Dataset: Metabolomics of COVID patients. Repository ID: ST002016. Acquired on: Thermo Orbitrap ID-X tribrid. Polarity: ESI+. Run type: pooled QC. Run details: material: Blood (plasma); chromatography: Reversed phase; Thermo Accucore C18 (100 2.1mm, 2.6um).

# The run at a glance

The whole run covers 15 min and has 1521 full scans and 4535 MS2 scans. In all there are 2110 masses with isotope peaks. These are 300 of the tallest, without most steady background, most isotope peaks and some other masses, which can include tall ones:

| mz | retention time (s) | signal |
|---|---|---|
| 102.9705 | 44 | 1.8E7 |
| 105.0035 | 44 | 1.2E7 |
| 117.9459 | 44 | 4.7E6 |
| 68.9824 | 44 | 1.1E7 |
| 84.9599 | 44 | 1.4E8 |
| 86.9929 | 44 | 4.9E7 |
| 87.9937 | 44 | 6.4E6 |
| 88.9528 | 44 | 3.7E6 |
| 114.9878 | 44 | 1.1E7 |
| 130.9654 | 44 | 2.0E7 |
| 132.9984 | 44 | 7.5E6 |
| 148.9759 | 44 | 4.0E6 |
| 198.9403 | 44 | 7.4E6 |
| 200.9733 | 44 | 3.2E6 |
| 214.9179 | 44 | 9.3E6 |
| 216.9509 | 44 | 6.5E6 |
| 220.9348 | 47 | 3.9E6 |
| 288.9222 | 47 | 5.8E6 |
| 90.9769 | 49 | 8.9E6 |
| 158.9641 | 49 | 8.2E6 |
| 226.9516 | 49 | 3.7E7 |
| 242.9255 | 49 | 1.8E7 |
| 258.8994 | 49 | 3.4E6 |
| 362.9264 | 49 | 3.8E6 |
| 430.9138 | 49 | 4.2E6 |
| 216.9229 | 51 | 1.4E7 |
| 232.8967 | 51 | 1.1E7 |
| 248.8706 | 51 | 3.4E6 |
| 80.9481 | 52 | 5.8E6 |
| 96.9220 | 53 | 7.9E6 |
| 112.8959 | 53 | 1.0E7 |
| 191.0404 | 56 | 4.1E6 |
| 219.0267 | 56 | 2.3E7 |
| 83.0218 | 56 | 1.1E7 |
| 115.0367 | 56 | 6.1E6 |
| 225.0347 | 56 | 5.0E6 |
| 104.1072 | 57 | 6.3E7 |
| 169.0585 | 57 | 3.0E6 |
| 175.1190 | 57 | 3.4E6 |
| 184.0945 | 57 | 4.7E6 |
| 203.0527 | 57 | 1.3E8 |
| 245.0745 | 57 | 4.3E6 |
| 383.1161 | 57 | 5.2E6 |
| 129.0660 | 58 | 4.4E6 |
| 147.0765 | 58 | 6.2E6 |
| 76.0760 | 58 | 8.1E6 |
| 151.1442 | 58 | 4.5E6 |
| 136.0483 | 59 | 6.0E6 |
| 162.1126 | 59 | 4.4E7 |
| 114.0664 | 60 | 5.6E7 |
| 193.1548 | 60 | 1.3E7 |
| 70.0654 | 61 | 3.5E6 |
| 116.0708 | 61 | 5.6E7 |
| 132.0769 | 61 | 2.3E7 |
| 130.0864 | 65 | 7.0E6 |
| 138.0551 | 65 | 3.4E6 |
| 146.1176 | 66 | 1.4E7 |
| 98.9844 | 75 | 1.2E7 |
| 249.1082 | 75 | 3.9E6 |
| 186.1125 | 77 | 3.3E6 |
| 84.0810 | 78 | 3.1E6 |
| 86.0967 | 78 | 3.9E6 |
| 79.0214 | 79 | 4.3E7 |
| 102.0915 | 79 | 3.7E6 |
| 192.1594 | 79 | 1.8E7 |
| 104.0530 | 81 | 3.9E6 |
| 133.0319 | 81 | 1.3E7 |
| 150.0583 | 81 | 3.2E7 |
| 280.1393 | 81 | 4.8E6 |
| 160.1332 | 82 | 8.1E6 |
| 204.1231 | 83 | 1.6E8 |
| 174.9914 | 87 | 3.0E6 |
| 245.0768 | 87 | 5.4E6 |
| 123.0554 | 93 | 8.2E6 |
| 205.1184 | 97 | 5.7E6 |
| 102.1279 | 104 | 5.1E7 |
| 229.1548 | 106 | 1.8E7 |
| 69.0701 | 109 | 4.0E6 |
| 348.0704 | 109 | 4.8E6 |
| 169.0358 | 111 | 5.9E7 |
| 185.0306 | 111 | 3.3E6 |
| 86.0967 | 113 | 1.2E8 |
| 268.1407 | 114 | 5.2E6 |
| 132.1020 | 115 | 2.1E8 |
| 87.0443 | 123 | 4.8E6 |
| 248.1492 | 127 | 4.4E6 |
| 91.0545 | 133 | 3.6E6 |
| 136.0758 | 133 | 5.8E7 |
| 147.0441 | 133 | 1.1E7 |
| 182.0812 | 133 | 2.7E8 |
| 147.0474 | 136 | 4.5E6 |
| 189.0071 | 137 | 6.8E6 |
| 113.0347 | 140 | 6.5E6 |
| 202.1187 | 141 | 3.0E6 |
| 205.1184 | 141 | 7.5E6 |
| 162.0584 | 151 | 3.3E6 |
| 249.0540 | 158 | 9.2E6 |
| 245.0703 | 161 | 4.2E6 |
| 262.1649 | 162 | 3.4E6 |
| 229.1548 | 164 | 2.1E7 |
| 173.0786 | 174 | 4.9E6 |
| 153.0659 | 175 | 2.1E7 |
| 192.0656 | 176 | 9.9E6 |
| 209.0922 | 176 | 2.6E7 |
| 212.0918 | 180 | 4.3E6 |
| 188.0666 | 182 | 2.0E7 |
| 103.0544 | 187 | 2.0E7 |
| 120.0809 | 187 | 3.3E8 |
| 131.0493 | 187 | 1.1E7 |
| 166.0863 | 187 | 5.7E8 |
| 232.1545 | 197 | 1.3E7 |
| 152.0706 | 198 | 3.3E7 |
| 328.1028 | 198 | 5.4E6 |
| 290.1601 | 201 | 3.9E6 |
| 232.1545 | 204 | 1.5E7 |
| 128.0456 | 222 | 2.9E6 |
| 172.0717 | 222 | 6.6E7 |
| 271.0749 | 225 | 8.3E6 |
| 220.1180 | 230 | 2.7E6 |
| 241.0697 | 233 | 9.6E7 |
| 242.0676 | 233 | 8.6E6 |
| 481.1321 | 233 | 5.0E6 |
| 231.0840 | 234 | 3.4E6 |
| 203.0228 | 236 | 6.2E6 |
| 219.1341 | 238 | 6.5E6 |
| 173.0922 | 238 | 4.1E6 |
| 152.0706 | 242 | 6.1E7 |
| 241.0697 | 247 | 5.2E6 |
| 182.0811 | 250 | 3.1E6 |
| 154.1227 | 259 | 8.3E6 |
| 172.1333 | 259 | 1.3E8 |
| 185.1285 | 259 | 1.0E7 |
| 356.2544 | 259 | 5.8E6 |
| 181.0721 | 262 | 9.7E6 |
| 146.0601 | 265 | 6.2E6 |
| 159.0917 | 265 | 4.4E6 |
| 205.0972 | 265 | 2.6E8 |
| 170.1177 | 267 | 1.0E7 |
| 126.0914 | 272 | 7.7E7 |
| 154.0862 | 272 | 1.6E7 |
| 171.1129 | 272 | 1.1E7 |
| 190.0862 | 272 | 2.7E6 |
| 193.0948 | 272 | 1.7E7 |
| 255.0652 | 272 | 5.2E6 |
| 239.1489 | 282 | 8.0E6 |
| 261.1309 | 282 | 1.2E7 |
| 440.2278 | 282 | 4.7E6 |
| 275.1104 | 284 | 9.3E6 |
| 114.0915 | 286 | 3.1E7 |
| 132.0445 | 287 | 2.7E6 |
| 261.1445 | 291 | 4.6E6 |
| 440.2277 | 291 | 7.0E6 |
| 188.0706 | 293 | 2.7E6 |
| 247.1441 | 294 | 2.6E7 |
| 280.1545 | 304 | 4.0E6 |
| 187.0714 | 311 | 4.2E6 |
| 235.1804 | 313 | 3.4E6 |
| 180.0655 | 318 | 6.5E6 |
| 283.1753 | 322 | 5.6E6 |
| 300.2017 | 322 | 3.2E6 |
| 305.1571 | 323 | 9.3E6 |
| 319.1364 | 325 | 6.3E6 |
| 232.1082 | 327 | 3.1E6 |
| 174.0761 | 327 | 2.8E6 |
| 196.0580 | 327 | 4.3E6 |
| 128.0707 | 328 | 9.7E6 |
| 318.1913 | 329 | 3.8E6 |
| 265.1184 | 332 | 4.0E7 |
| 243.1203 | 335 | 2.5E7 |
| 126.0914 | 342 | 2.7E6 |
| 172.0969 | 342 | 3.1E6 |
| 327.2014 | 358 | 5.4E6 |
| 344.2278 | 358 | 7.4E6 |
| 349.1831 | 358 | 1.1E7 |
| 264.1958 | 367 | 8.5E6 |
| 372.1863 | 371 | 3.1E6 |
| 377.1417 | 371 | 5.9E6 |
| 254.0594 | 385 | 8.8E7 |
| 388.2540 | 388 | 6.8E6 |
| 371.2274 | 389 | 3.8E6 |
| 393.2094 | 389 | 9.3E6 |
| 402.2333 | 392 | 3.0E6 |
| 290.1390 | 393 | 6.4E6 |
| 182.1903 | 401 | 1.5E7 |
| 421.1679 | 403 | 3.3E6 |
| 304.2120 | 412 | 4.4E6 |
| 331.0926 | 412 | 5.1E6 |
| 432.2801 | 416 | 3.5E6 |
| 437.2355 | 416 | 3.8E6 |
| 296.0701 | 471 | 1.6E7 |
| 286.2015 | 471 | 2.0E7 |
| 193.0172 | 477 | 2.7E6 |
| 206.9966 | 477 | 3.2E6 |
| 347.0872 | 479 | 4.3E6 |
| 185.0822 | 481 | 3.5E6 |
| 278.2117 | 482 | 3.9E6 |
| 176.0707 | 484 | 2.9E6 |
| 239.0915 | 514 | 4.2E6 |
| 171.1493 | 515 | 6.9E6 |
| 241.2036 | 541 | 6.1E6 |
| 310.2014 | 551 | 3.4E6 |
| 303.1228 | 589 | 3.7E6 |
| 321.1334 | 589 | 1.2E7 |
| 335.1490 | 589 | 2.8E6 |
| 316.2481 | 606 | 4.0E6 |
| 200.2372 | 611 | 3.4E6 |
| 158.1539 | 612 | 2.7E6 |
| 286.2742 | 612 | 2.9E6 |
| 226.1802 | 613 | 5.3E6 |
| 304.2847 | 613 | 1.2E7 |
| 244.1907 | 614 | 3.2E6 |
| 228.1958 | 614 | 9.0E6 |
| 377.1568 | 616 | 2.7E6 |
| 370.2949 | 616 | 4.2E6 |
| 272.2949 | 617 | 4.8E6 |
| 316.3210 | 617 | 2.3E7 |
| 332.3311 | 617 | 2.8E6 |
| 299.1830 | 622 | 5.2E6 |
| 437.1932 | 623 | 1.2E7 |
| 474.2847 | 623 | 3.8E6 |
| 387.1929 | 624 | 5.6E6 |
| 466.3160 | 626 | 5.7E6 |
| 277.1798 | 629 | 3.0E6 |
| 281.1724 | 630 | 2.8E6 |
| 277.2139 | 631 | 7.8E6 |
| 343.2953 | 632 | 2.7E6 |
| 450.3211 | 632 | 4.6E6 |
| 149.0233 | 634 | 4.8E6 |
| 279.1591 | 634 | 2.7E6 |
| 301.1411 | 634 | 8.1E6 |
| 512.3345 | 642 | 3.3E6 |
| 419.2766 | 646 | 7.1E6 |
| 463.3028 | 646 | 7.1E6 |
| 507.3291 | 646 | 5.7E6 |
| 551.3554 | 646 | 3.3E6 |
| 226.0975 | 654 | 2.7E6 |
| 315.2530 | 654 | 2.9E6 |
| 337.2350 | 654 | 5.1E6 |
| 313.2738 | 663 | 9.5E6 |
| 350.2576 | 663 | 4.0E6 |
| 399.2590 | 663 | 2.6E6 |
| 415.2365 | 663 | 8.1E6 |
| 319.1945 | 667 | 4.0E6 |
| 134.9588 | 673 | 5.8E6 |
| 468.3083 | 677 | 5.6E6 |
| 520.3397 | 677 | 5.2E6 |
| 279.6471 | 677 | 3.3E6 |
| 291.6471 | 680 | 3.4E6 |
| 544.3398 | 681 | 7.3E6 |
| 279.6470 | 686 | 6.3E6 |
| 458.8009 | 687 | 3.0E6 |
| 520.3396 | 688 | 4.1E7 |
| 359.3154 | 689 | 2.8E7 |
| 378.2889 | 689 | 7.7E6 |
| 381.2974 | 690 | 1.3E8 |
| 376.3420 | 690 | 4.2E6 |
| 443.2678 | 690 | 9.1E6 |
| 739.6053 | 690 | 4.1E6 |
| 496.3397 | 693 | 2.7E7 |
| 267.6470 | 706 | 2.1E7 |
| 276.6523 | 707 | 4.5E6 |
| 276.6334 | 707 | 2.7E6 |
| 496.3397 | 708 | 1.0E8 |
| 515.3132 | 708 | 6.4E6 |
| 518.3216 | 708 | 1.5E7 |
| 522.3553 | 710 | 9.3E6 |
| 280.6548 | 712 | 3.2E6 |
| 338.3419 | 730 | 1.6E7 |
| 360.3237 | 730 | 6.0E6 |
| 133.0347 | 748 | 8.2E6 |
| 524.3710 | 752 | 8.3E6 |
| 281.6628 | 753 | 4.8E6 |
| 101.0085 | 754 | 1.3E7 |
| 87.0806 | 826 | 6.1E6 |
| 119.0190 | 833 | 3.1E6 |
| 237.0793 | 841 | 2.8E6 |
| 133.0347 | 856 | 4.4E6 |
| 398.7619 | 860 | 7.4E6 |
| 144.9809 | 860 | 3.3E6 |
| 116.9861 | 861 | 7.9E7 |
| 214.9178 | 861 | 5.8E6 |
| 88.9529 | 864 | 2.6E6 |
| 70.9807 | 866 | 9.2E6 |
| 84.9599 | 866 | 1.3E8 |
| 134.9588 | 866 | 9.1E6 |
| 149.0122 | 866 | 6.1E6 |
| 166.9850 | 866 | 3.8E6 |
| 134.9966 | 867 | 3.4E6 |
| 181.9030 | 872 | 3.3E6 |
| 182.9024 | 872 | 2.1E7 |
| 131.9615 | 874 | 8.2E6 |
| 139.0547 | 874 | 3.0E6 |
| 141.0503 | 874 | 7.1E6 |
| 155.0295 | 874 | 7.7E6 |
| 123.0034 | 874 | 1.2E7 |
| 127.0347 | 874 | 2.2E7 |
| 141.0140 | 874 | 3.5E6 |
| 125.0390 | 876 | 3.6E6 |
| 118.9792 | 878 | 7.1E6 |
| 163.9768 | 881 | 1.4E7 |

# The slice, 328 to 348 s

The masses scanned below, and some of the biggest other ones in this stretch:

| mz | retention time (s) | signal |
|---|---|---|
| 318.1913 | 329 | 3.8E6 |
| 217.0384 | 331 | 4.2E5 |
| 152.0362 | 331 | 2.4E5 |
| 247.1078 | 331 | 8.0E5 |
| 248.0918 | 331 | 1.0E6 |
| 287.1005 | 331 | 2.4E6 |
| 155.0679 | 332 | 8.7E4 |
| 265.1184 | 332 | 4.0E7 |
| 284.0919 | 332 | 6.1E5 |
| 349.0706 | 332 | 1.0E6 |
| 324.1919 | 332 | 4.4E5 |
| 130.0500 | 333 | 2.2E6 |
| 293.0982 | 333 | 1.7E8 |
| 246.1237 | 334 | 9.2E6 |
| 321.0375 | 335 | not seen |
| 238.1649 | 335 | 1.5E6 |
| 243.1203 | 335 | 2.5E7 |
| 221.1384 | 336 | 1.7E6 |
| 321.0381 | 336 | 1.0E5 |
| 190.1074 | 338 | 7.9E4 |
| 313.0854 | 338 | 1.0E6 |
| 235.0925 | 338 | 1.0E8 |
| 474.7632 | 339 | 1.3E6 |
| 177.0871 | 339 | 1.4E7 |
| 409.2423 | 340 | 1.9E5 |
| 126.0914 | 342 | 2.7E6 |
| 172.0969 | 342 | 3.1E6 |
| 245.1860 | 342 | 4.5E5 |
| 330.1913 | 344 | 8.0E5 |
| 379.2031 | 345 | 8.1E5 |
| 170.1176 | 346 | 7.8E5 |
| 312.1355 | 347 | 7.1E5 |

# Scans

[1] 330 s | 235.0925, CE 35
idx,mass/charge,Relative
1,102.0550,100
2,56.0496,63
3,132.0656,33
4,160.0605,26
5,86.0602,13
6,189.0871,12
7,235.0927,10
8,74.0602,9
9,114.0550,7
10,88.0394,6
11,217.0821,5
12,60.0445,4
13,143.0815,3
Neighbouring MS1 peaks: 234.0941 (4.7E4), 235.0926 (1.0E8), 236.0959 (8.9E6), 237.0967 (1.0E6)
[M+H]+ of C8H14N2O6, probably Ethylenediaminetriacetic acid, O=C(O)CNCCN(CC(=O)O)CC(=O)O. Confidence 0.71. Likely class: Carboxylic acids and derivatives.
Ranked candidates for C8H14N2O6 [M+H]+: Ethylenediaminetriacetic acid, O=C(O)CNCCN(CC(=O)O)CC(=O)O, p=0.71 | something else, p=0.29
Annotated peaks: 56.0496: C3H6N+ | 74.0602: C3H8NO+ | 86.0602: C4H8NO+ | 88.0394: C3H6NO2+ | 102.0550: C4H8NO2+ | 114.0550: C5H8NO2+ | 132.0656: C5H10NO3+ | 160.0605: C6H10NO4+ | 189.0871: C7H13N2O4+ | 217.0821: C8H13N2O5+ | 235.0927: precursor

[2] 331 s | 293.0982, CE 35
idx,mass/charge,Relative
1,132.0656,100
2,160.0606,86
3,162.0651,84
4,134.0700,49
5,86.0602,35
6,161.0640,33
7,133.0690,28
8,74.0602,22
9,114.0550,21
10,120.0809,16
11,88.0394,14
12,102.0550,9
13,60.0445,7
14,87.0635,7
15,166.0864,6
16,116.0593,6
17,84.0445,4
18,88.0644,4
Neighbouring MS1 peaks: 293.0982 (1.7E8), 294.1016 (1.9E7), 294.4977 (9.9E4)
[M+H]+ of C10H16N2O8, probably EDTA, O=C(O)CN(CCN(CC(=O)O)CC(=O)O)CC(=O)O. Confidence 0.77.
Ranked candidates for C10H16N2O8 [M+H]+: EDTA, O=C(O)CN(CCN(CC(=O)O)CC(=O)O)CC(=O)O, p=0.77 | CC(N(CC(=O)O)CC(=O)O)N(CC(=O)O)CC(=O)O, p=0.03 | something else, p=0.20
Annotated peaks: 60.0445: C2H6NO+ | 74.0602: C3H8NO+ | 84.0445: C4H6NO+ | 86.0602: C4H8NO+ | 88.0394: C3H6NO2+ | 102.0550: C4H8NO2+ | 114.0550: C5H8NO2+ | 120.0809: C8H10N+ | 132.0656: C5H10NO3+ | 160.0606: C6H10NO4+ | 166.0864: C9H12NO2+

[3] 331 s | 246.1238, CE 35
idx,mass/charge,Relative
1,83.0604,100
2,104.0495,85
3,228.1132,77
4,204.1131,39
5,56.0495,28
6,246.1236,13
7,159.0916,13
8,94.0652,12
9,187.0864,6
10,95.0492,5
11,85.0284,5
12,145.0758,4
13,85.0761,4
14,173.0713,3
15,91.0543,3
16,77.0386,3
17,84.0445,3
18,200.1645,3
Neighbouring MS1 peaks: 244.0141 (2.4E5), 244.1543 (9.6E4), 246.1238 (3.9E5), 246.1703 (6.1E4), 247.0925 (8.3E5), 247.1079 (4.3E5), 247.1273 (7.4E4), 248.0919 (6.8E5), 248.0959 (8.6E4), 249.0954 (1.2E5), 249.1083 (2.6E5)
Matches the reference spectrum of 4-Acetamidoantipyrine. Formula C13H15N3O2, ion [M+H]+, structure CC(=O)Nc1c(C)n(C)n(-c2ccccc2)c1=O. Regioisomers cannot be ruled out by MS2.
Annotated peaks: 56.0495: C3H6N+ | 77.0386: C6H5+ phenyl | 83.0604: C4H7N2+ | 85.0761: C4H9N2+ | 94.0652: C6H8N+ | 104.0495: C7H6N+ | 145.0758: C9H9N2+ | 159.0916: C10H11N2+ | 173.0713: C10H9N2O+ | 187.0864: C11H11N2O+ | 204.1131: C11H14N3O+ | 228.1132: C13H14N3O+ | 246.1236: precursor

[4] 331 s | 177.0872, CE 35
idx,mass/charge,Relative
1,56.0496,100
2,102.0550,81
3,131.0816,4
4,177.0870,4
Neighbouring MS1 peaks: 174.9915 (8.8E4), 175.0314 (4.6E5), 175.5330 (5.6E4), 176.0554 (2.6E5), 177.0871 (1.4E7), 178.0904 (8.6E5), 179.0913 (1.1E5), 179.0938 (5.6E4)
C6H13N2O4+; most likely C6H12N2O4 as [M+H]+. No structure assigned. Confidence 0.97.
Ranked candidates for C6H12N2O4 [M+H]+: Ethylenediaminediacetic acid, O=C(O)CNCCNCC(=O)O, p=0.57 | 2-[2-aminoethyl(carboxymethyl)amino]acetic acid, NCCN(CC(=O)O)CC(=O)O, p=0.11 | something else, p=0.32
Annotated peaks: 56.0496: C3H6N+ | 102.0550: C4H8NO2+ | 131.0816: C5H11N2O2+ | 177.0870: precursor

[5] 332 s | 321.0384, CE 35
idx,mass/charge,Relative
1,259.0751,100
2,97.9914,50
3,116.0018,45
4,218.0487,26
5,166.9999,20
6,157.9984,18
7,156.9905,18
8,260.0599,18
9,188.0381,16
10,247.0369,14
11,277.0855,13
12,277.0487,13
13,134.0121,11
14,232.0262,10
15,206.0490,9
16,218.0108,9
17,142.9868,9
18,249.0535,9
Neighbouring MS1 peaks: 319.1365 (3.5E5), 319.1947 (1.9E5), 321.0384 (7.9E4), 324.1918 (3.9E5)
Losses from the precursor: CO2 to 277.0487, C2H2O3 to 247.0369. No formula scored well. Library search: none.

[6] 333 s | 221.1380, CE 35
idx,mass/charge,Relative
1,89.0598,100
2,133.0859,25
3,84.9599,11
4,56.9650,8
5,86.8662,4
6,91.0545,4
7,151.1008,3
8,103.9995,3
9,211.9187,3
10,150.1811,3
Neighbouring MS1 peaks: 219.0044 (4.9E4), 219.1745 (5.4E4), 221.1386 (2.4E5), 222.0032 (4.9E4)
Tentatively 15-Crown-5, C1COCCOCCOCCOCCO1 (C10H20O5, [M+H]+). Confidence 0.51.
Ranked candidates: 15-Crown-5, C1COCCOCCOCCOCCO1 as [M+H]+, p=0.51 | pentaethylene glycol, OCCOCCOCCOCCOCCO as [M+H-H2O]+, p=0.16 | 1,2,5,8,11-pentaoxacyclopentadecane, C1CCOOCCOCCOCCOC1 as [M+H]+, p=0.06 | something else, p=0.27
Annotated peaks: 89.0598: C4H9O2+ | 133.0859: C6H13O3+

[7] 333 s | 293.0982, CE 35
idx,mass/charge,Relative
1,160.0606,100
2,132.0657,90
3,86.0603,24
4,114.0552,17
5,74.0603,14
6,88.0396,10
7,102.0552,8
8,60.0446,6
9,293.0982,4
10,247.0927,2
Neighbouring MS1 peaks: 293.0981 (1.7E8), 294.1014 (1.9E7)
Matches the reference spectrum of EDTA. Formula C10H16N2O8, ion [M+H]+, structure OC(=O)CN(CCN(CC(=O)O)CC(=O)O)CC(=O)O.
Annotated peaks: 60.0446: C2H6NO+ | 74.0603: C3H8NO+ | 86.0603: C4H8NO+ | 88.0396: C3H6NO2+ | 102.0552: C4H8NO2+ | 114.0552: C5H8NO2+ | 132.0657: C5H10NO3+ | 160.0606: C6H10NO4+ | 247.0927: C9H15N2O6+ | 293.0982: precursor

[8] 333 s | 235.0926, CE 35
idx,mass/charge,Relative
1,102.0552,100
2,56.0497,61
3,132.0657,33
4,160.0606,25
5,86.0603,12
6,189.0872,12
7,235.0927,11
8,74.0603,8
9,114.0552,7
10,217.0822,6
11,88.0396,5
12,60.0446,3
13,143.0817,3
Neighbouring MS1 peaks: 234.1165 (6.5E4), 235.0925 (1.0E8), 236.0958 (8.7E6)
[M+H]+ of C8H14N2O6, probably Ethylenediaminetriacetic acid, O=C(O)CNCCN(CC(=O)O)CC(=O)O. Confidence 0.71.
Ranked candidates for C8H14N2O6 [M+H]+: Ethylenediaminetriacetic acid, O=C(O)CNCCN(CC(=O)O)CC(=O)O, p=0.71 | something else, p=0.29
Annotated peaks: 56.0497: C3H6N+ | 74.0603: C3H8NO+ | 86.0603: C4H8NO+ | 88.0396: C3H6NO2+ | 102.0552: C4H8NO2+ | 114.0552: C5H8NO2+ | 132.0657: C5H10NO3+ | 160.0606: C6H10NO4+ | 189.0872: C7H13N2O4+ | 217.0822: C8H13N2O5+ | 235.0927: precursor

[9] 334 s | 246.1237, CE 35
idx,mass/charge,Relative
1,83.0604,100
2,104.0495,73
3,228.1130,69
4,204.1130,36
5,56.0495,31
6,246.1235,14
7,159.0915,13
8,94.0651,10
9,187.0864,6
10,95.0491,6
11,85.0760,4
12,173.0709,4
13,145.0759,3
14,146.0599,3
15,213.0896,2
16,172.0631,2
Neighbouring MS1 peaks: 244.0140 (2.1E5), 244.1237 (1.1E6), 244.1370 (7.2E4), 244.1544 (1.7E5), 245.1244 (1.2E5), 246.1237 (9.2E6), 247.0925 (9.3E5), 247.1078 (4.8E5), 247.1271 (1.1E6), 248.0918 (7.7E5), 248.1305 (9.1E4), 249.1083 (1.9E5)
Putatively 4-Acetamidoantipyrine (C13H15N3O2, [M+H]+): CC(=O)Nc1c(C)n(C)n(-c2ccccc2)c1=O.
Annotated peaks: 56.0495: C3H6N+ | 83.0604: C4H7N2+ | 85.0760: C4H9N2+ | 94.0651: C6H8N+ | 104.0495: C7H6N+ | 145.0759: C9H9N2+ | 146.0599: C9H8NO+ | 159.0915: C10H11N2+ | 173.0709: C10H9N2O+ | 187.0864: C11H11N2O+ | 204.1130: C11H14N3O+ | 228.1130: C13H14N3O+ | 246.1235: precursor

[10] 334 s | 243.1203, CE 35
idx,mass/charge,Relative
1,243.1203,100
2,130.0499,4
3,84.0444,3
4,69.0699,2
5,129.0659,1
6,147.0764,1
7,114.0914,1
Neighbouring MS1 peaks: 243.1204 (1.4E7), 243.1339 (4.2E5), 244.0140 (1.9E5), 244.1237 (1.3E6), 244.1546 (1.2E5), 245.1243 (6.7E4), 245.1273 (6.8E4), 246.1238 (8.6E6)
Appears at about the same time as scan 6, and together they fit one molecule, C10H20O5, as [M+H]+ there and [M+Na]+ here. That would make the ion C10H20NaO5+.

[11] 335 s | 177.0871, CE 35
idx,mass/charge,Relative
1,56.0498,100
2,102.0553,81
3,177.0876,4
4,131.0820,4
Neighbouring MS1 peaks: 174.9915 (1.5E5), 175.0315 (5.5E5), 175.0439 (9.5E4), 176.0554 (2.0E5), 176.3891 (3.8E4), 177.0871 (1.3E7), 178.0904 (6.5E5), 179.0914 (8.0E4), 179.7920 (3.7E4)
C6H13N2O4+; most likely C6H12N2O4 as [M+H]+. No structure assigned. Confidence 0.97. Likely class: Carboxylic acids and derivatives.
Ranked candidates for C6H12N2O4 [M+H]+: Ethylenediaminediacetic acid, O=C(O)CNCCNCC(=O)O, p=0.57 | 2-[2-aminoethyl(carboxymethyl)amino]acetic acid, NCCN(CC(=O)O)CC(=O)O, p=0.11 | something else, p=0.32
Annotated peaks: 56.0498: C3H6N+ | 102.0553: C4H8NO2+ | 177.0876: precursor

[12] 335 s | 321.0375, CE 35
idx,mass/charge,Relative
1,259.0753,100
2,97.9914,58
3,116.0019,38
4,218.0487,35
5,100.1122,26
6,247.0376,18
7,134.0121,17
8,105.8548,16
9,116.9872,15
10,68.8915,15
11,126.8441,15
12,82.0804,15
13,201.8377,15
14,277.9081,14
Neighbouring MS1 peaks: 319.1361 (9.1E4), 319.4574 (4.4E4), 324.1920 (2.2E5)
Losses from the precursor: C2H2O3 to 247.0376. Fragments with one fitting formula: 100.1122 C6H14N+. No formula scored well. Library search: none.

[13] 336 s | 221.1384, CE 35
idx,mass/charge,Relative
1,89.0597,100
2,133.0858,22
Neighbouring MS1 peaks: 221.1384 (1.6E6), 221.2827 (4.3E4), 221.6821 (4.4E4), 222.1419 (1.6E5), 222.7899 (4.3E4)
Tentatively 15-Crown-5, C1COCCOCCOCCOCCO1 (C10H20O5, [M+H]+). Confidence 0.51.
Ranked candidates: 15-Crown-5, C1COCCOCCOCCOCCO1 as [M+H]+, p=0.51 | pentaethylene glycol, OCCOCCOCCOCCOCCO as [M+H-H2O]+, p=0.16 | 1,2,5,8,11-pentaoxacyclopentadecane, C1CCOOCCOCCOCCOC1 as [M+H]+, p=0.06 | something else, p=0.27
Annotated peaks: 89.0597: C4H9O2+ | 133.0858: C6H13O3+

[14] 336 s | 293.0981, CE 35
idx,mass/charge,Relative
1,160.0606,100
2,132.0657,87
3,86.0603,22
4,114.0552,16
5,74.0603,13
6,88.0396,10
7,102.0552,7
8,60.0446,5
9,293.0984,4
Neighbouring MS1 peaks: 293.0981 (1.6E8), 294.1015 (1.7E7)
[M+H]+, C10H16N2O8, C(C(=O)O)N(CCN(CC(=O)O)CC(=O)O)CC(=O)O, EDTA [level 2].
Annotated peaks: 60.0446: C2H6NO+ | 74.0603: C3H8NO+ | 86.0603: C4H8NO+ | 88.0396: C3H6NO2+ | 102.0552: C4H8NO2+ | 114.0552: C5H8NO2+ | 132.0657: C5H10NO3+ | 160.0606: C6H10NO4+ | 293.0984: precursor

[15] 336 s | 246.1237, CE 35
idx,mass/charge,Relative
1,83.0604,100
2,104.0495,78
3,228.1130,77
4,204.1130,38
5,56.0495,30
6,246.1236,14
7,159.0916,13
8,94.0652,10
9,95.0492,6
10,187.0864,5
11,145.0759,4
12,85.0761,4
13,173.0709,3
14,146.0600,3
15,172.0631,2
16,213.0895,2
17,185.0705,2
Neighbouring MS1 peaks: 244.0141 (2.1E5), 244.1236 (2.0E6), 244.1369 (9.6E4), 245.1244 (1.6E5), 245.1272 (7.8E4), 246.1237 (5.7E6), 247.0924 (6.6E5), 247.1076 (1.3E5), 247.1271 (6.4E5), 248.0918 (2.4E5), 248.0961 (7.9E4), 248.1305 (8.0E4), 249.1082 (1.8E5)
C13H15N3O2, seen as [M+H]+. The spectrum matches 4-Acetamidoantipyrine, CC(=O)Nc1c(C)n(C)n(-c2ccccc2)c1=O (MSI level 2).
Annotated peaks: 56.0495: C3H6N+ | 83.0604: C4H7N2+ | 85.0761: C4H9N2+ | 94.0652: C6H8N+ | 104.0495: C7H6N+ | 145.0759: C9H9N2+ | 146.0600: C9H8NO+ | 159.0916: C10H11N2+ | 173.0709: C10H9N2O+ | 185.0705: C11H9N2O+ | 187.0864: C11H11N2O+ | 204.1130: C11H14N3O+ | 228.1130: C13H14N3O+ | 246.1236: precursor

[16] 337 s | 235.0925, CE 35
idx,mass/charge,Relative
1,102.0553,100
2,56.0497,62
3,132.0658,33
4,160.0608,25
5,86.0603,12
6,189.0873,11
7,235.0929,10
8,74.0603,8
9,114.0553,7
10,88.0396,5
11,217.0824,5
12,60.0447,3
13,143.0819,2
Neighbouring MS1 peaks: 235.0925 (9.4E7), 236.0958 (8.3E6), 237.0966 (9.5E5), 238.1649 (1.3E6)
[M+H]+ of C8H14N2O6, probably Ethylenediaminetriacetic acid, O=C(O)CNCCN(CC(=O)O)CC(=O)O. Confidence 0.71.
Ranked candidates for C8H14N2O6 [M+H]+: Ethylenediaminetriacetic acid, O=C(O)CNCCN(CC(=O)O)CC(=O)O, p=0.71 | something else, p=0.29
Annotated peaks: 56.0497: C3H6N+ | 74.0603: C3H8NO+ | 86.0603: C4H8NO+ | 88.0396: C3H6NO2+ | 102.0553: C4H8NO2+ | 114.0553: C5H8NO2+ | 132.0658: C5H10NO3+ | 160.0608: C6H10NO4+ | 189.0873: C7H13N2O4+ | 217.0824: C8H13N2O5+ | 235.0929: precursor

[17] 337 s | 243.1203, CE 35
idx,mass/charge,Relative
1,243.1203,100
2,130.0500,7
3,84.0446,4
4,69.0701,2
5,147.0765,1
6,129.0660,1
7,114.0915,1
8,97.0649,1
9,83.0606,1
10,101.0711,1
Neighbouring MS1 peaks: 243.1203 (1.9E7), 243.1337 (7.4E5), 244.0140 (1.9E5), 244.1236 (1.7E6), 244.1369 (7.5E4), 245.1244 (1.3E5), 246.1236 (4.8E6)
Elutes with scan 6, and together they fit one molecule, C10H20O5, as [M+H]+ there and [M+Na]+ here. So this ion is probably C10H20NaO5+.

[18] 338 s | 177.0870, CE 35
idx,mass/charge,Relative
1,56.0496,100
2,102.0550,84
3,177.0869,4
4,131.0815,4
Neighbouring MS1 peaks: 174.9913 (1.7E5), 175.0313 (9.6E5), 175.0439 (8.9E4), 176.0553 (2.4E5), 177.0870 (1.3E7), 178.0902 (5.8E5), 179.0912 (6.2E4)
C6H13N2O4+; most likely C6H12N2O4 as [M+H]+. No structure assigned. Confidence 0.97.
Ranked candidates for C6H12N2O4 [M+H]+: Ethylenediaminediacetic acid, O=C(O)CNCCNCC(=O)O, p=0.57 | 2-[2-aminoethyl(carboxymethyl)amino]acetic acid, NCCN(CC(=O)O)CC(=O)O, p=0.11 | something else, p=0.32
Annotated peaks: 56.0496: C3H6N+ | 102.0550: C4H8NO2+ | 177.0869: precursor

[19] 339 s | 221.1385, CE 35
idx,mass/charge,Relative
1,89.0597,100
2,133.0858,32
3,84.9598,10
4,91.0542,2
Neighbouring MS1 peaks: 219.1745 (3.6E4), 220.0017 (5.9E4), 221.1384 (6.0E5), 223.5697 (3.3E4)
Tentatively 15-Crown-5, C1COCCOCCOCCOCCO1 (C10H20O5, [M+H]+). Confidence 0.51.
Ranked candidates: 15-Crown-5, C1COCCOCCOCCOCCO1 as [M+H]+, p=0.51 | pentaethylene glycol, OCCOCCOCCOCCOCCO as [M+H-H2O]+, p=0.16 | 1,2,5,8,11-pentaoxacyclopentadecane, C1CCOOCCOCCOCCOC1 as [M+H]+, p=0.06 | something else, p=0.27
Annotated peaks: 89.0597: C4H9O2+ | 133.0858: C6H13O3+

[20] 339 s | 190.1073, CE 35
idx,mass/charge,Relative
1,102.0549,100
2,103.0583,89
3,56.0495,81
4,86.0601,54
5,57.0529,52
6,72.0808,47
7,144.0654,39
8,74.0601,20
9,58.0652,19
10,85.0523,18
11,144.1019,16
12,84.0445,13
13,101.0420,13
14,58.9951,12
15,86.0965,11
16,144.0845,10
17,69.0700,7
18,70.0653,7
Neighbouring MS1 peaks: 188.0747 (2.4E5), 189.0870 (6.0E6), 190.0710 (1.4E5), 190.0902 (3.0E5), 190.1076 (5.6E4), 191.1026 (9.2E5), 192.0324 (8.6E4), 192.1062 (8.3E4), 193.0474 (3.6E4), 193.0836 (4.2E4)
Ion formula C8H16NO4+; adduct and structure open. Confidence 0.99.
Annotated peaks: 56.0495: C3H6N+ | 58.0652: C3H8N+ | 69.0700: C5H9+ | 70.0653: C4H8N+ | 72.0808: C4H10N+ | 74.0601: C3H8NO+ | 84.0445: C4H6NO+ | 86.0601: C4H8NO+ | 86.0965: C5H12N+ | 102.0549: C4H8NO2+ | 144.0654: C6H10NO3+ | 144.1019: C7H14NO2+

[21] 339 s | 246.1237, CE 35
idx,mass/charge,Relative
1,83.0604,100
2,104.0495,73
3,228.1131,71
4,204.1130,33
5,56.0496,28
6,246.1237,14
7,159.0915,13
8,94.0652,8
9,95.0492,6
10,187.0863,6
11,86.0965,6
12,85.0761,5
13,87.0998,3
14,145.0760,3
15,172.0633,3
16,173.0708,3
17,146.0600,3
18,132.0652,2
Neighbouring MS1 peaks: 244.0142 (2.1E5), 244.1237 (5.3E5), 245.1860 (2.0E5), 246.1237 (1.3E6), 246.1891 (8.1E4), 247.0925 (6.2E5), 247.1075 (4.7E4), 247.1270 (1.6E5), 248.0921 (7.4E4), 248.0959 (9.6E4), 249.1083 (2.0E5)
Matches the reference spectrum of 4-Acetamidoantipyrine. Formula C13H15N3O2, ion [M+H]+, structure CC(=O)Nc1c(C)n(C)n(-c2ccccc2)c1=O.
Annotated peaks: 56.0496: C3H6N+ | 83.0604: C4H7N2+ | 85.0761: C4H9N2+ | 94.0652: C6H8N+ | 104.0495: C7H6N+ | 145.0760: C9H9N2+ | 146.0600: C9H8NO+ | 159.0915: C10H11N2+ | 173.0708: C10H9N2O+ | 187.0863: C11H11N2O+ | 204.1130: C11H14N3O+ | 228.1131: C13H14N3O+ | 246.1237: precursor

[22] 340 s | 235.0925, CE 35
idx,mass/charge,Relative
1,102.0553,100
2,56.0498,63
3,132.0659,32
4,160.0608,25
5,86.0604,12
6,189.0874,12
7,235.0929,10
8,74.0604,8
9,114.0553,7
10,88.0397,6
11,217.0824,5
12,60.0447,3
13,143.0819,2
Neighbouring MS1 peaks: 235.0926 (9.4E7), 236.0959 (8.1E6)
[M+H]+ of C8H14N2O6, probably Ethylenediaminetriacetic acid, O=C(O)CNCCN(CC(=O)O)CC(=O)O. Confidence 0.71.
Ranked candidates for C8H14N2O6 [M+H]+: Ethylenediaminetriacetic acid, O=C(O)CNCCN(CC(=O)O)CC(=O)O, p=0.71 | something else, p=0.29
Annotated peaks: 56.0498: C3H6N+ | 74.0604: C3H8NO+ | 86.0604: C4H8NO+ | 88.0397: C3H6NO2+ | 102.0553: C4H8NO2+ | 114.0553: C5H8NO2+ | 132.0659: C5H10NO3+ | 160.0608: C6H10NO4+ | 189.0874: C7H13N2O4+ | 217.0824: C8H13N2O5+ | 235.0929: precursor

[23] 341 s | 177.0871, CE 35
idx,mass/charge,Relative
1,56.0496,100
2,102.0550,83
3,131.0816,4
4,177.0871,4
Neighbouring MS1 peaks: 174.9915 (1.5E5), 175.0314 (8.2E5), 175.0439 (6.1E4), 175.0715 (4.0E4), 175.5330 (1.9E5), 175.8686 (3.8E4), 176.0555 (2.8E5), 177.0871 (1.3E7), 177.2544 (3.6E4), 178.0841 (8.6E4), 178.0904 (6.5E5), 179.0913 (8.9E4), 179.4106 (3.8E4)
C6H13N2O4+; most likely C6H12N2O4 as [M+H]+. No structure assigned. Confidence 0.97.
Ranked candidates for C6H12N2O4 [M+H]+: Ethylenediaminediacetic acid, O=C(O)CNCCNCC(=O)O, p=0.57 | 2-[2-aminoethyl(carboxymethyl)amino]acetic acid, NCCN(CC(=O)O)CC(=O)O, p=0.11 | something else, p=0.32
Annotated peaks: 56.0496: C3H6N+ | 102.0550: C4H8NO2+ | 177.0871: precursor

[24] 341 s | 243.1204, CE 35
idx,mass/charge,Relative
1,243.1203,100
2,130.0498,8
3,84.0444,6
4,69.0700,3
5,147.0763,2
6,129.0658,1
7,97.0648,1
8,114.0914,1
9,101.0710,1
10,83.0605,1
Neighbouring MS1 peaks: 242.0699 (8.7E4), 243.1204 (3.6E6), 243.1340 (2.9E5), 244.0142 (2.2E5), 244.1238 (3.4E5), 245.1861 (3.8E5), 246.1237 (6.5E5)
Elutes with scan 6, and together they fit one molecule, C10H20O5, as [M+H]+ there and [M+Na]+ here. So this ion is probably C10H20NaO5+.

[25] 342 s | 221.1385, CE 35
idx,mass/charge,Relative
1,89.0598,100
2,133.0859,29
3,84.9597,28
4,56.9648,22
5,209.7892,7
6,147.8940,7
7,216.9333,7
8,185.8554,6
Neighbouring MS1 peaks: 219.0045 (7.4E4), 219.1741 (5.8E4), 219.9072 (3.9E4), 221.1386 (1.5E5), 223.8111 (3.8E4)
Ion formula C10H21O5+; adduct and structure open. Another ion of the same compound would help confirm this. Confidence 0.98.
Annotated peaks: 89.0598: C4H9O2+ | 133.0859: C6H13O3+

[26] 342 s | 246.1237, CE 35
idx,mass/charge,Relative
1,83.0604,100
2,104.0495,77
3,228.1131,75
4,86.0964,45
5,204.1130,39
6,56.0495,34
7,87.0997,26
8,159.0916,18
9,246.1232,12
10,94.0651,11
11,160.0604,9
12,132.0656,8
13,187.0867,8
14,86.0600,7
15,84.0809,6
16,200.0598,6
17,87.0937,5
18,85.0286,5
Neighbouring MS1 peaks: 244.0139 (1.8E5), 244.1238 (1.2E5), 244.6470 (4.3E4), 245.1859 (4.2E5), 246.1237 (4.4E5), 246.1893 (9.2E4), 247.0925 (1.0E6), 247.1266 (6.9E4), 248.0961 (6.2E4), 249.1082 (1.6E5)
[M+H]+ of C13H15N3O2. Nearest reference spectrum 4-Acetamidoantipyrine, CC(=O)Nc1c(C)n(C)n(-c2ccccc2)c1=O; the fit is partial, so an isomer is as likely.
Annotated peaks: 56.0495: C3H6N+ | 83.0604: C4H7N2+ | 94.0651: C6H8N+ | 104.0495: C7H6N+ | 159.0916: C10H11N2+ | 187.0867: C11H11N2O+ | 204.1130: C11H14N3O+ | 228.1131: C13H14N3O+ | 246.1232: precursor

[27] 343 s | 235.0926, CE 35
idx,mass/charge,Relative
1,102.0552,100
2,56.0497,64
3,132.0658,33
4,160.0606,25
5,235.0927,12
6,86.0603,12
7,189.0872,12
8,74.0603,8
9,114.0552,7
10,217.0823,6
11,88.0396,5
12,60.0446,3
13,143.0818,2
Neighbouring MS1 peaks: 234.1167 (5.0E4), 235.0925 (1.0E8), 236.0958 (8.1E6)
[M+H]+ of C8H14N2O6, probably Ethylenediaminetriacetic acid, O=C(O)CNCCN(CC(=O)O)CC(=O)O. Confidence 0.71.
Ranked candidates for C8H14N2O6 [M+H]+: Ethylenediaminetriacetic acid, O=C(O)CNCCN(CC(=O)O)CC(=O)O, p=0.71 | something else, p=0.29
Annotated peaks: 56.0497: C3H6N+ | 74.0603: C3H8NO+ | 86.0603: C4H8NO+ | 88.0396: C3H6NO2+ | 102.0552: C4H8NO2+ | 114.0552: C5H8NO2+ | 132.0658: C5H10NO3+ | 160.0606: C6H10NO4+ | 189.0872: C7H13N2O4+ | 217.0823: C8H13N2O5+ | 235.0927: precursor

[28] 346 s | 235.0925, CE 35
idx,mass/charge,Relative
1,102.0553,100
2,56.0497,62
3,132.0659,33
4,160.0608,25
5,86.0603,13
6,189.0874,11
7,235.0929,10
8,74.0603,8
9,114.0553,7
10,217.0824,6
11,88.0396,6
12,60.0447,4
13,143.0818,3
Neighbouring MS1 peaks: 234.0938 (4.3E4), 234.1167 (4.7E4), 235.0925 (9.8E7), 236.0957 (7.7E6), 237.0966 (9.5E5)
[M+H]+ of C8H14N2O6, probably Ethylenediaminetriacetic acid, O=C(O)CNCCN(CC(=O)O)CC(=O)O. Confidence 0.71. Likely class: Carboxylic acids and derivatives.
Ranked candidates for C8H14N2O6 [M+H]+: Ethylenediaminetriacetic acid, O=C(O)CNCCN(CC(=O)O)CC(=O)O, p=0.71 | something else, p=0.29
Annotated peaks: 56.0497: C3H6N+ | 74.0603: C3H8NO+ | 86.0603: C4H8NO+ | 88.0396: C3H6NO2+ | 102.0553: C4H8NO2+ | 114.0553: C5H8NO2+ | 132.0659: C5H10NO3+ | 160.0608: C6H10NO4+ | 189.0874: C7H13N2O4+ | 217.0824: C8H13N2O5+ | 235.0929: precursor

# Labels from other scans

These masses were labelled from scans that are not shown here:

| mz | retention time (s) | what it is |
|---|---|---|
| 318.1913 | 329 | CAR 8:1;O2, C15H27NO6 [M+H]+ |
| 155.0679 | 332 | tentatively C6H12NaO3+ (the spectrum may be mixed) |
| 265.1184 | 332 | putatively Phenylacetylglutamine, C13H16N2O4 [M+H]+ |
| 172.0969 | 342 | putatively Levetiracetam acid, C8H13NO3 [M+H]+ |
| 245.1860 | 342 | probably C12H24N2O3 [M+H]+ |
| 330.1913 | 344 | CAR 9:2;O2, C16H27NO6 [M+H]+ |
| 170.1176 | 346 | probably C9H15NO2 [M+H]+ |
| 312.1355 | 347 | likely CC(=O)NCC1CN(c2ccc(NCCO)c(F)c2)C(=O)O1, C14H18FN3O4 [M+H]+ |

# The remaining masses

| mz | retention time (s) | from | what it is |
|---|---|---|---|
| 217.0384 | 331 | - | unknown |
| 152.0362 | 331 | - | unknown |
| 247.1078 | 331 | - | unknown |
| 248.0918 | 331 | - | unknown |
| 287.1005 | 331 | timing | probably [M+Na]+ of the molecule that gives 265.1184 (putatively Phenylacetylglutamine) |
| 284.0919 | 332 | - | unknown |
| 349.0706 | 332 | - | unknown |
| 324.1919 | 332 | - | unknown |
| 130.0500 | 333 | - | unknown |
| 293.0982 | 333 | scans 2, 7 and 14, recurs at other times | likely EDTA, C10H16N2O8 [M+H]+, usually a lab contaminant (perhaps background, or a peak's tail) |
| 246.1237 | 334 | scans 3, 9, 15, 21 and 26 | putatively 4-Acetamidoantipyrine, C13H15N3O2 [M+H]+ |
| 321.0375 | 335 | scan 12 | unknown |
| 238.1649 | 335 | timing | probably [M+NH4]+ of the molecule that gives 221.1384 (tentatively 15-Crown-5), usually a lab contaminant |
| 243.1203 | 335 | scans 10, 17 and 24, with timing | probably [M+Na]+ of the molecule that gives 221.1384 (tentatively 15-Crown-5), usually a lab contaminant |
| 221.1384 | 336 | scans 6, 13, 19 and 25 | tentatively 15-Crown-5, C10H20O5 [M+H]+, usually a lab contaminant |
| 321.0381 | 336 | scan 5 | unknown |
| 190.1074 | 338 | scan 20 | C8H16NO4+ |
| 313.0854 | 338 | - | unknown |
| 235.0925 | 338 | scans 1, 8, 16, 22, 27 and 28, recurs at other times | likely Ethylenediaminetriacetic acid, C8H14N2O6 [M+H]+ (perhaps background, or a peak's tail) |
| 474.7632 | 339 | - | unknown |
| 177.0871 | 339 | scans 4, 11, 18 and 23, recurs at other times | probably C6H12N2O4 [M+H]+ (perhaps background, or a peak's tail) |
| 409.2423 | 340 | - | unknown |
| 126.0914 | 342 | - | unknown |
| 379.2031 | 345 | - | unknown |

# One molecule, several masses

- At 332 s, 2 masses probably come from one molecule, putatively Phenylacetylglutamine (C13H16N2O4): 265.1184 [M+H]+ and 287.1005 [M+Na]+.
- At 336 s, 3 masses probably come from one molecule, tentatively 15-Crown-5 (C10H20O5), usually a lab contaminant: 221.1384 [M+H]+, 243.1203 [M+Na]+ and 238.1649 [M+NH4]+.